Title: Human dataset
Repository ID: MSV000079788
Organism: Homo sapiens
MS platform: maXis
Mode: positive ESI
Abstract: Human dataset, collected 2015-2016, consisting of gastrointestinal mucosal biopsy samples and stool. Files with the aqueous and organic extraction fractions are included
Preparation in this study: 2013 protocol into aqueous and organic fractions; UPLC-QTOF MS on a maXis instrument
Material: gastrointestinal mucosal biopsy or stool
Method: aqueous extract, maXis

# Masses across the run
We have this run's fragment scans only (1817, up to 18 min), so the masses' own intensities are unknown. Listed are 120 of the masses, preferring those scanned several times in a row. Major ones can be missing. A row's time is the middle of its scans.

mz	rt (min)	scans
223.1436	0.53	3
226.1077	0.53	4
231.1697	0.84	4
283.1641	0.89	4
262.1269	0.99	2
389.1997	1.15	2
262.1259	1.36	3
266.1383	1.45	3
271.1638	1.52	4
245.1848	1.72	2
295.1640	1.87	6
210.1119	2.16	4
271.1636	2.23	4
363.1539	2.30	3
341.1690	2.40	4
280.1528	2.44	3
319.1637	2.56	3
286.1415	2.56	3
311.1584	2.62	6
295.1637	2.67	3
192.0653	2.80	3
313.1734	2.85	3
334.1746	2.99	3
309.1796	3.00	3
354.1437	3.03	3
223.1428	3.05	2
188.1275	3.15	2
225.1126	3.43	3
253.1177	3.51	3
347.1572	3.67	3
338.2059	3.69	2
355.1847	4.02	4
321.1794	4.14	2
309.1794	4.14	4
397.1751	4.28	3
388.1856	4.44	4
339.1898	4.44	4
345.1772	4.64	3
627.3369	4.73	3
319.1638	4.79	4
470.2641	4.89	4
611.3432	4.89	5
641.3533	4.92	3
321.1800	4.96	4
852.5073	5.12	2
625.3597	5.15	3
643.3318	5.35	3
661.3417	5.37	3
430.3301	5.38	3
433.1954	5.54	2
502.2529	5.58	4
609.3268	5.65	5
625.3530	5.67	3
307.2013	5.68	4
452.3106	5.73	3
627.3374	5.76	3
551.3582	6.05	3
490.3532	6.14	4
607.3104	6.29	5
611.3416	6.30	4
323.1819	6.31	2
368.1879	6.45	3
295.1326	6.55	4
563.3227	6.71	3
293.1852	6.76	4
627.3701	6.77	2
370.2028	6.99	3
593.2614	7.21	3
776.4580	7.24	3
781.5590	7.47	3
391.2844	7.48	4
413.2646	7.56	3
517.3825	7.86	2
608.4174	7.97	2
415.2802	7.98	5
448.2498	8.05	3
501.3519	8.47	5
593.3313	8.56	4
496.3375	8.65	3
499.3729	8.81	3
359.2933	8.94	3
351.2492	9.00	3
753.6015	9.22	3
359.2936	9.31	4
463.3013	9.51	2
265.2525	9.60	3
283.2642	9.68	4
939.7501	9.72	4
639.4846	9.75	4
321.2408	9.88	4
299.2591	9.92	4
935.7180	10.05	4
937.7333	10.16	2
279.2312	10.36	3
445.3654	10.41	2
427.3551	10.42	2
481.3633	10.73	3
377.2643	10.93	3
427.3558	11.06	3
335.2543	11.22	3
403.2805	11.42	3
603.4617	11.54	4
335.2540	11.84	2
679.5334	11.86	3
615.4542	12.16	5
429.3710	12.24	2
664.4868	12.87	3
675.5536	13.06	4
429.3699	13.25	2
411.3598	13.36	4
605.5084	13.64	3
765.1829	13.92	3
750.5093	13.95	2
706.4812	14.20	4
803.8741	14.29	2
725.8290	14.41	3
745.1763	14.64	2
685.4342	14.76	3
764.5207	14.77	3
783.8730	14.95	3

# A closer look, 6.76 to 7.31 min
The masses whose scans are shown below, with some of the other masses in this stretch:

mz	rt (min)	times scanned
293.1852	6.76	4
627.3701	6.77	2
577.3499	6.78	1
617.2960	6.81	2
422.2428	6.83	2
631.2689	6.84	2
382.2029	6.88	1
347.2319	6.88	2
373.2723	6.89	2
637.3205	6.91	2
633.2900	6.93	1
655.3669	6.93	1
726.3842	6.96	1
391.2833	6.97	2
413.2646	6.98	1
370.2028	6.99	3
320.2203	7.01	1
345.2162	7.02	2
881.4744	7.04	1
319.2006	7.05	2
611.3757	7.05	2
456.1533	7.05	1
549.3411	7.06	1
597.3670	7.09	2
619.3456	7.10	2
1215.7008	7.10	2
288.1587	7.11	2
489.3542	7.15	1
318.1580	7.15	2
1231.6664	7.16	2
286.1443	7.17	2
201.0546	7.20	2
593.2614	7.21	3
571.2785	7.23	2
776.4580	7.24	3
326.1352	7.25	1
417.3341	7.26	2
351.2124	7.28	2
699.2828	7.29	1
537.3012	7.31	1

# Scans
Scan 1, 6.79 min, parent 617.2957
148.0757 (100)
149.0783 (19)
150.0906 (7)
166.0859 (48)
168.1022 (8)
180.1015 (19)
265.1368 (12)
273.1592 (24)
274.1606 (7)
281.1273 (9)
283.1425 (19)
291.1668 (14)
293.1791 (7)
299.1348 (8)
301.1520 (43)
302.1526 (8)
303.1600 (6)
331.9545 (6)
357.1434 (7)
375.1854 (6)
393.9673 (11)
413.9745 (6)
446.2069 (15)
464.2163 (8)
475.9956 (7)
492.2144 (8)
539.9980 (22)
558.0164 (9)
C34H41N4O7+; most likely C34H40N4O7 as [M+H]+. No structure assigned. Estimated probability 0.92. Class: Tetrapyrroles and derivatives.
Peak formulas, by exact mass:
- 148.0757 = C9H10NO+
- 150.0906 = C9H12NO+
- 166.0859 = C9H12NO2+
- 168.1022 = C9H14NO2+
- 180.1015 = C10H14NO2+
- 273.1592 = C16H21N2O2+
- 281.1273 = C17H17N2O2+
- 283.1425 = C17H19N2O2+
- 291.1668 = C11H23N4O5+
- 299.1348 = C12H19N4O5+
- 357.1434 = C19H21N2O5+
- 446.2069 = C26H28N3O4+ (C8H13NO3 lost)
- 464.2163 = C26H30N3O5+ (C8H11NO2 lost)
Structure candidates for C34H40N4O7 [M+H]+, most likely first:
- CCC1=C(C)C(Cc2[nH]c(C3c4[nH]c(Cc5[nH]c(C=O)c(C)c5CC)c(C)c4C(=O)C3C(=O)O)c(CCC(=O)O)c2C)NC1=O (in silico), p=17%
- none of these, p=83%

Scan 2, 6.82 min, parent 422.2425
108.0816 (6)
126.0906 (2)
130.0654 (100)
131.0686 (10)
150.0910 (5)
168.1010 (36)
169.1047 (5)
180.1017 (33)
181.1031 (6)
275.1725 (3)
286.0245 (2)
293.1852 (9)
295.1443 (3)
C25H32N3O3+; most likely C25H31N3O3 as [M+H]+. No structure assigned. Estimated probability 0.90.
Peak formulas, by exact mass:
- 108.0816 = C7H10N+
- 130.0654 = C9H8N+
- 150.0910 = C9H12NO+
- 168.1010 = C9H14NO2+
- 180.1017 = C10H14NO2+
- 293.1852 = C16H25N2O3+ (C9H7N lost)

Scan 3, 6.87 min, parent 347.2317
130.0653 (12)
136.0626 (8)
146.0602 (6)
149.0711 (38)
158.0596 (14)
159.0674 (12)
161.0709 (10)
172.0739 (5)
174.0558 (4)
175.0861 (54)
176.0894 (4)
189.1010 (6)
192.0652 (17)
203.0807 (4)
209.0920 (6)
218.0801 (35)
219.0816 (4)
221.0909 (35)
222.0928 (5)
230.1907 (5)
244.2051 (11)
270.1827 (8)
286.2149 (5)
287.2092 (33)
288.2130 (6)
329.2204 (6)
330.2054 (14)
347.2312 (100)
C20H31N2O3+; most likely C20H30N2O3 as [M+H]+. No structure assigned. Estimated probability 0.89.
Peak formulas, by exact mass:
- 130.0653 = C9H8N+
- 136.0626 = C7H8N2O+•
- 146.0602 = C9H8NO+
- 149.0711 = C8H9N2O+ (C12H22O2 lost)
- 158.0596 = C10H8NO+ (C10H23NO2 lost)
- 159.0674 = C10H9NO+•
- 161.0709 = C9H9N2O+ (C11H22O2 lost)
- 174.0558 = C10H8NO2+ (C10H23NO lost)
- 175.0861 = C10H11N2O+ (C10H20O2 lost)
- 189.1010 = C11H13N2O+ (C9H18O2 lost)
- 192.0652 = C10H10NO3+ (C10H21N lost)
- 203.0807 = C11H11N2O2+ (C9H20O lost)
- 209.0920 = C10H13N2O3+ (C10H18 lost)
- 218.0801 = C12H12NO3+ (C8H19N lost)
- 221.0909 = C11H13N2O3+ (C9H18 lost)
- 230.1907 = C16H24N+ (C4H7NO3 lost)
- 244.2051 = C17H26N+ (C3H5NO3 lost)
- 286.2149 = C19H28NO+ (CH3NO2 lost)
- 329.2204 = C20H29N2O2+ (H2O lost)
- 330.2054 = C20H28NO3+ (NH3 lost)
- 347.2312 = precursor

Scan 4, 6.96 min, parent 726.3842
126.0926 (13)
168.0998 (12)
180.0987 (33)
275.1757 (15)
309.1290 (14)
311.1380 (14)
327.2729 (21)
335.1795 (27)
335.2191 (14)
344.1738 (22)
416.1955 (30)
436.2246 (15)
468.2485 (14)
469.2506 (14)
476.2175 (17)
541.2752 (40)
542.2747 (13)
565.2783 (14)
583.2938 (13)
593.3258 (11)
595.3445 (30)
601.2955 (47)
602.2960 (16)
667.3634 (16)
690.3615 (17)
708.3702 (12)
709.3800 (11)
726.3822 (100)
Precursor loses 2 H2O to 690.3615. Formula: undetermined. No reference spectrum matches.

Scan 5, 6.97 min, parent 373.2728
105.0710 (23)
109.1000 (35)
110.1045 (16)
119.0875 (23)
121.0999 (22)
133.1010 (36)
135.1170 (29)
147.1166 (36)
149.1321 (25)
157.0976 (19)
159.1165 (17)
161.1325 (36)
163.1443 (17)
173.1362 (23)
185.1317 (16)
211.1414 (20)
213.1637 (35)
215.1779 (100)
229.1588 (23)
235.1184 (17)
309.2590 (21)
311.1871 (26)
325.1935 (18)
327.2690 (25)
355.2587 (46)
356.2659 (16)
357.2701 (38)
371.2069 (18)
The ion is C24H37O3+.

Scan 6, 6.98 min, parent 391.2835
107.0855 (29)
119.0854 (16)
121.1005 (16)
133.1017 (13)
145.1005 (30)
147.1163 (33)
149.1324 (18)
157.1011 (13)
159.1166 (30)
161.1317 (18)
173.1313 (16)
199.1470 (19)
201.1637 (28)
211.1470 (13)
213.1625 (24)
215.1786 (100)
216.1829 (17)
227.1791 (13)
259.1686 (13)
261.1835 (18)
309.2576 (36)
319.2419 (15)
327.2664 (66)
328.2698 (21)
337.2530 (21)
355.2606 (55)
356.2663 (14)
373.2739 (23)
Level 2: 12-Ketolithocholic acid | C24H38O4 | [M+H]+ | C1C(O)CCC2(C)C1CCC1C2CC(=O)C2(C)C(C(C)CCC(=O)O)CCC12.
Peak formulas, by exact mass:
- 107.0855 = C8H11+
- 119.0854 = C9H11+
- 121.1005 = C9H13+
- 133.1017 = C10H13+
- 145.1005 = C11H13+
- 147.1163 = C11H15+
- 149.1324 = C11H17+
- 157.1011 = C12H13+
- 159.1166 = C12H15+
- 161.1317 = C12H17+
- 173.1313 = C13H17+
- 199.1470 = C15H19+ (C9H20O4 lost)
- 201.1637 = C15H21+ (C9H18O4 lost)
- 211.1470 = C16H19+
- 213.1625 = C16H21+ (C8H18O4 lost)
- 215.1786 = C16H23+ (C8H16O4 lost)
- 227.1791 = C17H23+ (C7H16O4 lost)
- 259.1686 = C17H23O2+ (C7H16O2 lost)
- 261.1835 = C17H25O2+ (C7H14O2 lost)
- 309.2576 = C23H33+
- 319.2419 = C24H31+
- 327.2664 = C23H35O+ (CH2O2 + H2O lost)
- 337.2530 = C24H33O+ (3 H2O lost)
- 355.2606 = C24H35O2+ (2 H2O lost)
- 373.2739 = C24H37O3+ (H2O lost)

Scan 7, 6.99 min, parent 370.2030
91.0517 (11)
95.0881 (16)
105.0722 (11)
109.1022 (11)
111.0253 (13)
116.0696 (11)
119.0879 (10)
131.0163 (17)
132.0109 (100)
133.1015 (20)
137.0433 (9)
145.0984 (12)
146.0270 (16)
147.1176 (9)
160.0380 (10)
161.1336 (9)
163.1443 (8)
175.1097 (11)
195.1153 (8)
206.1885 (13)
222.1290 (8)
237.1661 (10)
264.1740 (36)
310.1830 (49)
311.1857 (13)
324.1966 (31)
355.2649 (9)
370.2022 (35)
Best ion formula, uncertain: C19H32NO4S+. Estimated probability 0.62.
Peak formulas, by exact mass:
- 105.0722 = C5H13S+
- 111.0253 = C6H7S+
- 116.0696 = C5H10NO2+
- 119.0879 = C6H15S+
- 131.0163 = C5H7O2S+
- 132.0109 = C4H6NO2S+
- 133.1015 = C10H13+
- 146.0270 = C5H8NO2S+
- 147.1176 = C11H15+
- 222.1290 = C16H16N+
- 237.1661 = C15H25S+ (C4H7NO4 lost)
- 264.1740 = C19H22N+
- 310.1830 = C17H28NO2S+ (C2H4O2 lost)
- 370.2022 = precursor

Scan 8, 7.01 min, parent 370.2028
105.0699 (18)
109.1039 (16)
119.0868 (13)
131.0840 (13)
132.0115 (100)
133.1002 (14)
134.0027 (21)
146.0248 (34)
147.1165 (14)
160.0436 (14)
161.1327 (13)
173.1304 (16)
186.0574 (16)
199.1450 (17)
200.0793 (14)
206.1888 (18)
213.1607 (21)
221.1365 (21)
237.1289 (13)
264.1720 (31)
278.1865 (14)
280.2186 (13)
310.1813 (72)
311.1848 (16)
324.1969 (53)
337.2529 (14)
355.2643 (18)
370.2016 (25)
Best ion formula, uncertain: C19H32NO4S+. Estimated probability 0.79.
Peak formulas, by exact mass:
- 105.0699 = C8H9+
- 132.0115 = C4H6NO2S+
- 133.1002 = C10H13+
- 147.1165 = C11H15+
- 160.0436 = C6H10NO2S+
- 161.1327 = C12H17+
- 186.0574 = C8H12NO2S+ (C11H20O2 lost)
- 206.1888 = C14H24N+ (C5H8O4S lost)
- 264.1720 = C16H24O3+•
- 278.1865 = C17H26O3+•
- 310.1813 = C17H28NO2S+ (C2H4O2 lost)
- 324.1969 = C18H30NO2S+ (CH2O2 lost)
- 370.2016 = precursor

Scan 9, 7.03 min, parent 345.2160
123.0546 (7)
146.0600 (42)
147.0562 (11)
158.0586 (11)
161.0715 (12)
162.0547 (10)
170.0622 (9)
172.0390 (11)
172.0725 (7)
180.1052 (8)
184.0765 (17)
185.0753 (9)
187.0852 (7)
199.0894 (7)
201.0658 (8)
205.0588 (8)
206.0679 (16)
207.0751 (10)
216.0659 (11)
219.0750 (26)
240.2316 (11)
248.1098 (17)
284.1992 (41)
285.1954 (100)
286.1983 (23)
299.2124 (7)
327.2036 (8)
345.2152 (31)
C20H29N2O3+; most likely C20H28N2O3 as [M+H]+. No structure assigned. Estimated probability 0.83.
Peak formulas, by exact mass:
- 123.0546 = C6H7N2O+
- 146.0600 = C9H8NO+ (C11H21NO2 lost)
- 147.0562 = C8H7N2O+ (C12H22O2 lost)
- 161.0715 = C9H9N2O+ (C11H20O2 lost)
- 162.0547 = C9H8NO2+ (C11H21NO lost)
- 172.0390 = C10H6NO2+ (C10H23NO lost)
- 184.0765 = C12H10NO+ (C8H19NO2 lost)
- 187.0852 = C11H11N2O+ (C9H18O2 lost)
- 201.0658 = C11H9N2O2+ (C9H20O lost)
- 206.0679 = C10H10N2O3+•
- 207.0751 = C10H11N2O3+ (C10H18 lost)
- 216.0659 = C12H10NO3+ (C8H19N lost)
- 219.0750 = C11H11N2O3+ (C9H18 lost)
- 284.1992 = C19H26NO+ (CH3NO2 lost)
- 285.1954 = C18H25N2O+ (C2H4O2 lost)
- 299.2124 = C19H27N2O+ (CH2O2 lost)
- 345.2152 = precursor

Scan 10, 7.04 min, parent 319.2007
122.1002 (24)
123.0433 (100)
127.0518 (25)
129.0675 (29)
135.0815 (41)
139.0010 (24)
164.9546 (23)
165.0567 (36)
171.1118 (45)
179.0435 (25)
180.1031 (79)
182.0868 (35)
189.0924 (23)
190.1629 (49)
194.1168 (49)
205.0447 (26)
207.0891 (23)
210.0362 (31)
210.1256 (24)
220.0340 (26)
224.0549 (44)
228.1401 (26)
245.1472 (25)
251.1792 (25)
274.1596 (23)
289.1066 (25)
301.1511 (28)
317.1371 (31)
Best ion formula, uncertain: C18H27N2O3+. A better scan would help confirm this. Much of the strong signal is not assigned to this ion.

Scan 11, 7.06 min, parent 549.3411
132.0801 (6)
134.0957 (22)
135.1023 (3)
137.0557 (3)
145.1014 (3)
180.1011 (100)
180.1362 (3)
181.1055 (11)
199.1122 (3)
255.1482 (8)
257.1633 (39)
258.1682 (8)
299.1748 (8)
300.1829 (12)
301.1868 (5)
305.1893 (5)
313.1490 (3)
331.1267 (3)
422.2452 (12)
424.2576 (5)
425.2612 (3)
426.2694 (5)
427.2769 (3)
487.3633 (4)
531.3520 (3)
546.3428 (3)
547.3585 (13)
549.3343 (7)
By mass alone: 134.0957 C9H12N+, 132.0801 C9H10N+. Formula: undetermined. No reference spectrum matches.

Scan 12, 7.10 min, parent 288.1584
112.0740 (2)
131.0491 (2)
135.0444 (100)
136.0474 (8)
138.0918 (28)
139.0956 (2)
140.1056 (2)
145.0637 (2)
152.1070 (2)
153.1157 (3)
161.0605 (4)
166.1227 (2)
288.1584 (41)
C17H21NO3, seen as [M+H]+. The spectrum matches Piperanine, O=C(C=CCCc1ccc2c(c1)OCO2)N1CCCCC1 (MSI level 2).
Peak formulas, by exact mass:
- 131.0491 = C9H7O+ (C8H15NO2 lost)
- 135.0444 = C8H7O2+ methylenedioxybenzyl or methoxybenzoyl
- 138.0918 = C8H12NO+ from *C=CC(=O)N1CCCCC1
- 152.1070 = C9H14NO+ from *CC=CC(=O)N1CCCCC1
- 161.0605 = C10H9O2+ (C7H13NO lost)
- 166.1227 = C10H16NO+ from *CCC=CC(=O)N1CCCCC1
- 288.1584 = precursor

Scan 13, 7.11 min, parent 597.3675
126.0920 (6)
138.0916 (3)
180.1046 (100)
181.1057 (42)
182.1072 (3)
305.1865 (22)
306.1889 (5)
The ion is C33H49N4O6+. Much of the strong signal is not assigned to this ion.

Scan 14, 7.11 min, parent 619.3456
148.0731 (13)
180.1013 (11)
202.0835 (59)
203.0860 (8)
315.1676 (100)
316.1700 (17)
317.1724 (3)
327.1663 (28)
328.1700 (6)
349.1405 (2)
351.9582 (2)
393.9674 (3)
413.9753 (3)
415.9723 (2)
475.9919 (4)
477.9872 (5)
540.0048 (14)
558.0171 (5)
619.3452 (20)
Likely Stercobilinogen, CCC1C(=O)NC(Cc2[nH]c(Cc3[nH]c(CC4NC(=O)C(C)C4CC)c(C)c3CCC(=O)O)c(CCC(=O)O)c2C)C1C (C33H48N4O6, [M+Na]+). Estimated probability 0.71.
Peak formulas, by exact mass:
- 148.0731 = C7H11NNaO+
- 180.1013 = C10H14NO2+
- 202.0835 = C10H13NNaO2+
- 619.3452 = precursor
Structure candidates for C33H48N4O6 [M+Na]+, most likely first:
- Stercobilinogen, CCC1C(=O)NC(Cc2[nH]c(Cc3[nH]c(CC4NC(=O)C(C)C4CC)c(C)c3CCC(=O)O)c(CCC(=O)O)c2C)C1C, p=71%
- none of these, p=29%

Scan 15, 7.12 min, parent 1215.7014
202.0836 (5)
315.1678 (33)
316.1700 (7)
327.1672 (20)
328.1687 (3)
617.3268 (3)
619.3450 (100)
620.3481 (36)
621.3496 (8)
Appears at about the same time as scan 14, and together they fit one molecule, C33H48N4O6, as [M+Na]+ there and [2M+Na]+ here. So this ion is probably C66H96N8NaO12+.

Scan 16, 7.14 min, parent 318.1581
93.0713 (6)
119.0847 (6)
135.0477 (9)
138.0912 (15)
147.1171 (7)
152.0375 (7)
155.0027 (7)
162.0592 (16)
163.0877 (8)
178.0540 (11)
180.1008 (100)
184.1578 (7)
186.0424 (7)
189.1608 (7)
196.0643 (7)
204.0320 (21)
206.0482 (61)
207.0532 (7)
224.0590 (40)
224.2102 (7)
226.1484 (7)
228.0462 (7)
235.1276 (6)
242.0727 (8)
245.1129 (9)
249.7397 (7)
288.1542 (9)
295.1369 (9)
By mass alone: 147.1171 C11H15+. Formula: undetermined. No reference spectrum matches.

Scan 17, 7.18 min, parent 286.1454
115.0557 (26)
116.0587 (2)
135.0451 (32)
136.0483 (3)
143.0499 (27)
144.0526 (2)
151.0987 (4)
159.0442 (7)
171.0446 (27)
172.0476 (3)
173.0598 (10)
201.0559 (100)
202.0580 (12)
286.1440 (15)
The ion is C17H20NO3+.

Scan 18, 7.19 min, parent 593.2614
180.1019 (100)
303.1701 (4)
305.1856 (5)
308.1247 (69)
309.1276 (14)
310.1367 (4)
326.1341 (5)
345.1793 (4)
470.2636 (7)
The ion is C34H38N2NaO6+. A better scan would help confirm this. Estimated probability 0.91.
Peak formulas, by exact mass:
- 180.1019 = C10H14NO2+
- 308.1247 = C17H19NNaO3+
- 326.1341 = C17H21NNaO4+

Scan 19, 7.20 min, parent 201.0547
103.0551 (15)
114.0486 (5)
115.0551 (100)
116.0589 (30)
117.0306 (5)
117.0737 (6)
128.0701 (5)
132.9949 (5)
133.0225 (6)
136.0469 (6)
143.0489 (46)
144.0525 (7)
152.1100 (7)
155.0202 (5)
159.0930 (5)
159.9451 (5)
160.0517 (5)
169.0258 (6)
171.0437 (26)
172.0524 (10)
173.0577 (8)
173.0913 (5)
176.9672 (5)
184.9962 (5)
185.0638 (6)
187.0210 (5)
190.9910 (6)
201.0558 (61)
The ion is C12H9O3+. Estimated probability 0.99.
Peak formulas, by exact mass:
- 103.0551 = C8H7+ (C4H2O3 lost)
- 115.0551 = C9H7+ (C3H2O3 lost)
- 143.0489 = C10H7O+ (C2H2O2 lost)
- 171.0437 = C11H7O2+ (CH2O lost)
- 172.0524 = C11H8O2+•
- 201.0558 = precursor

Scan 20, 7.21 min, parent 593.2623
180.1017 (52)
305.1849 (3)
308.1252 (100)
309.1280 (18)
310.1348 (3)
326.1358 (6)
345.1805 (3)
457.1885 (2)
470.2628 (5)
Best ion formula, uncertain: C34H38N2NaO6+. A better scan would help confirm this. Estimated probability 0.88.
Peak formulas, by exact mass:
- 180.1017 = C10H14NO2+
- 308.1252 = C17H19NNaO3+
- 326.1358 = C17H21NNaO4+

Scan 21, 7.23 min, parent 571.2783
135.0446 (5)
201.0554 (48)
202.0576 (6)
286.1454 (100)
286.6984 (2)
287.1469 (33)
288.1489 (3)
The ion is C34H39N2O6+. Estimated probability 1.00. Class: Benzodioxoles.
Peak formulas, by exact mass:
- 135.0446 = C8H7O2+
- 201.0554 = C12H9O3+

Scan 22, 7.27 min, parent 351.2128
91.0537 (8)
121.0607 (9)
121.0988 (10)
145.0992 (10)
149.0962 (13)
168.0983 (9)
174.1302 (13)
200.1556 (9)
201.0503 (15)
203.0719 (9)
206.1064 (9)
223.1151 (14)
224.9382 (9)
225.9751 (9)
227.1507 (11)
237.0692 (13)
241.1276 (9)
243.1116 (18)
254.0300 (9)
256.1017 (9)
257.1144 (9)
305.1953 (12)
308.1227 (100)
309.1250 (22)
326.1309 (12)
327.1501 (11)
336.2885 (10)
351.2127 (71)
By mass alone: 91.0537 C7H7+. Formula: undetermined. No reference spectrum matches.

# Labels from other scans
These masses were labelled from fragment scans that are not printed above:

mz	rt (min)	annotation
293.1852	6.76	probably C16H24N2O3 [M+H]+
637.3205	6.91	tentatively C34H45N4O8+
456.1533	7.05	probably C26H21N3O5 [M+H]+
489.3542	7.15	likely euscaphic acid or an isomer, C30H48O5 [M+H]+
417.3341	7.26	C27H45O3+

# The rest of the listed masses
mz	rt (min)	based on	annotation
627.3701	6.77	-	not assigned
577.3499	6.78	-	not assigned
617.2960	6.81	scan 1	probably C34H40N4O7 [M+H]+
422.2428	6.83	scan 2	probably C25H31N3O3 [M+H]+
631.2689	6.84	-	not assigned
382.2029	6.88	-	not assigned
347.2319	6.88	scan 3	probably C20H30N2O3 [M+H]+
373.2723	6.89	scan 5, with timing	probably [M+H-H2O]+ of the molecule that gives 391.2833 (putatively 12-Ketolithocholic acid)
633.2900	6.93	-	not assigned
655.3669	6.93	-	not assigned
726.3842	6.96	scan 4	not assigned
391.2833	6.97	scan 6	putatively 12-Ketolithocholic acid, C24H38O4 [M+H]+
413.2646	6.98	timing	probably [M+Na]+ of the molecule that gives 391.2833 (putatively 12-Ketolithocholic acid)
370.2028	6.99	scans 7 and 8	tentatively C19H32NO4S+
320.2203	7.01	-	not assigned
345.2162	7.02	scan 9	probably C20H28N2O3 [M+H]+
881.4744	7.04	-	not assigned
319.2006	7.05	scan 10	tentatively C18H27N2O3+ (the spectrum may be mixed)
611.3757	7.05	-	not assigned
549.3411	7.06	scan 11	not assigned
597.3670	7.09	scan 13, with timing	probably [M+H]+ of the molecule that gives 619.3456 (likely Stercobilinogen)
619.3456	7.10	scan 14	likely Stercobilinogen, C33H48N4O6 [M+Na]+
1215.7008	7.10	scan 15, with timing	probably [2M+Na]+ of the molecule that gives 619.3456 (likely Stercobilinogen)
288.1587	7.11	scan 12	putatively Piperanine, C17H21NO3 [M+H]+
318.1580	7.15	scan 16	not assigned
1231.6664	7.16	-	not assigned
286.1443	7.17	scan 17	probably C17H20NO3+
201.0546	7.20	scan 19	C12H9O3+
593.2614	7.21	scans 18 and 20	probably C34H38N2NaO6+
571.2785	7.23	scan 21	C34H39N2O6+
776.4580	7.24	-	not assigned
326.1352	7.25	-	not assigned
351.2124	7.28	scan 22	not assigned
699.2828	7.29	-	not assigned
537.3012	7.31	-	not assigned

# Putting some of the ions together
- At 6.97 min, 3 masses probably come from one molecule, putatively 12-Ketolithocholic acid (C24H38O4): 391.2833 [M+H]+, 413.2646 [M+Na]+ and 373.2723 [M+H-H2O]+.
- At 7.10 min, 3 masses probably come from one molecule, likely Stercobilinogen (C33H48N4O6): 619.3456 [M+Na]+, 597.3670 [M+H]+ and 1215.7008 [2M+Na]+.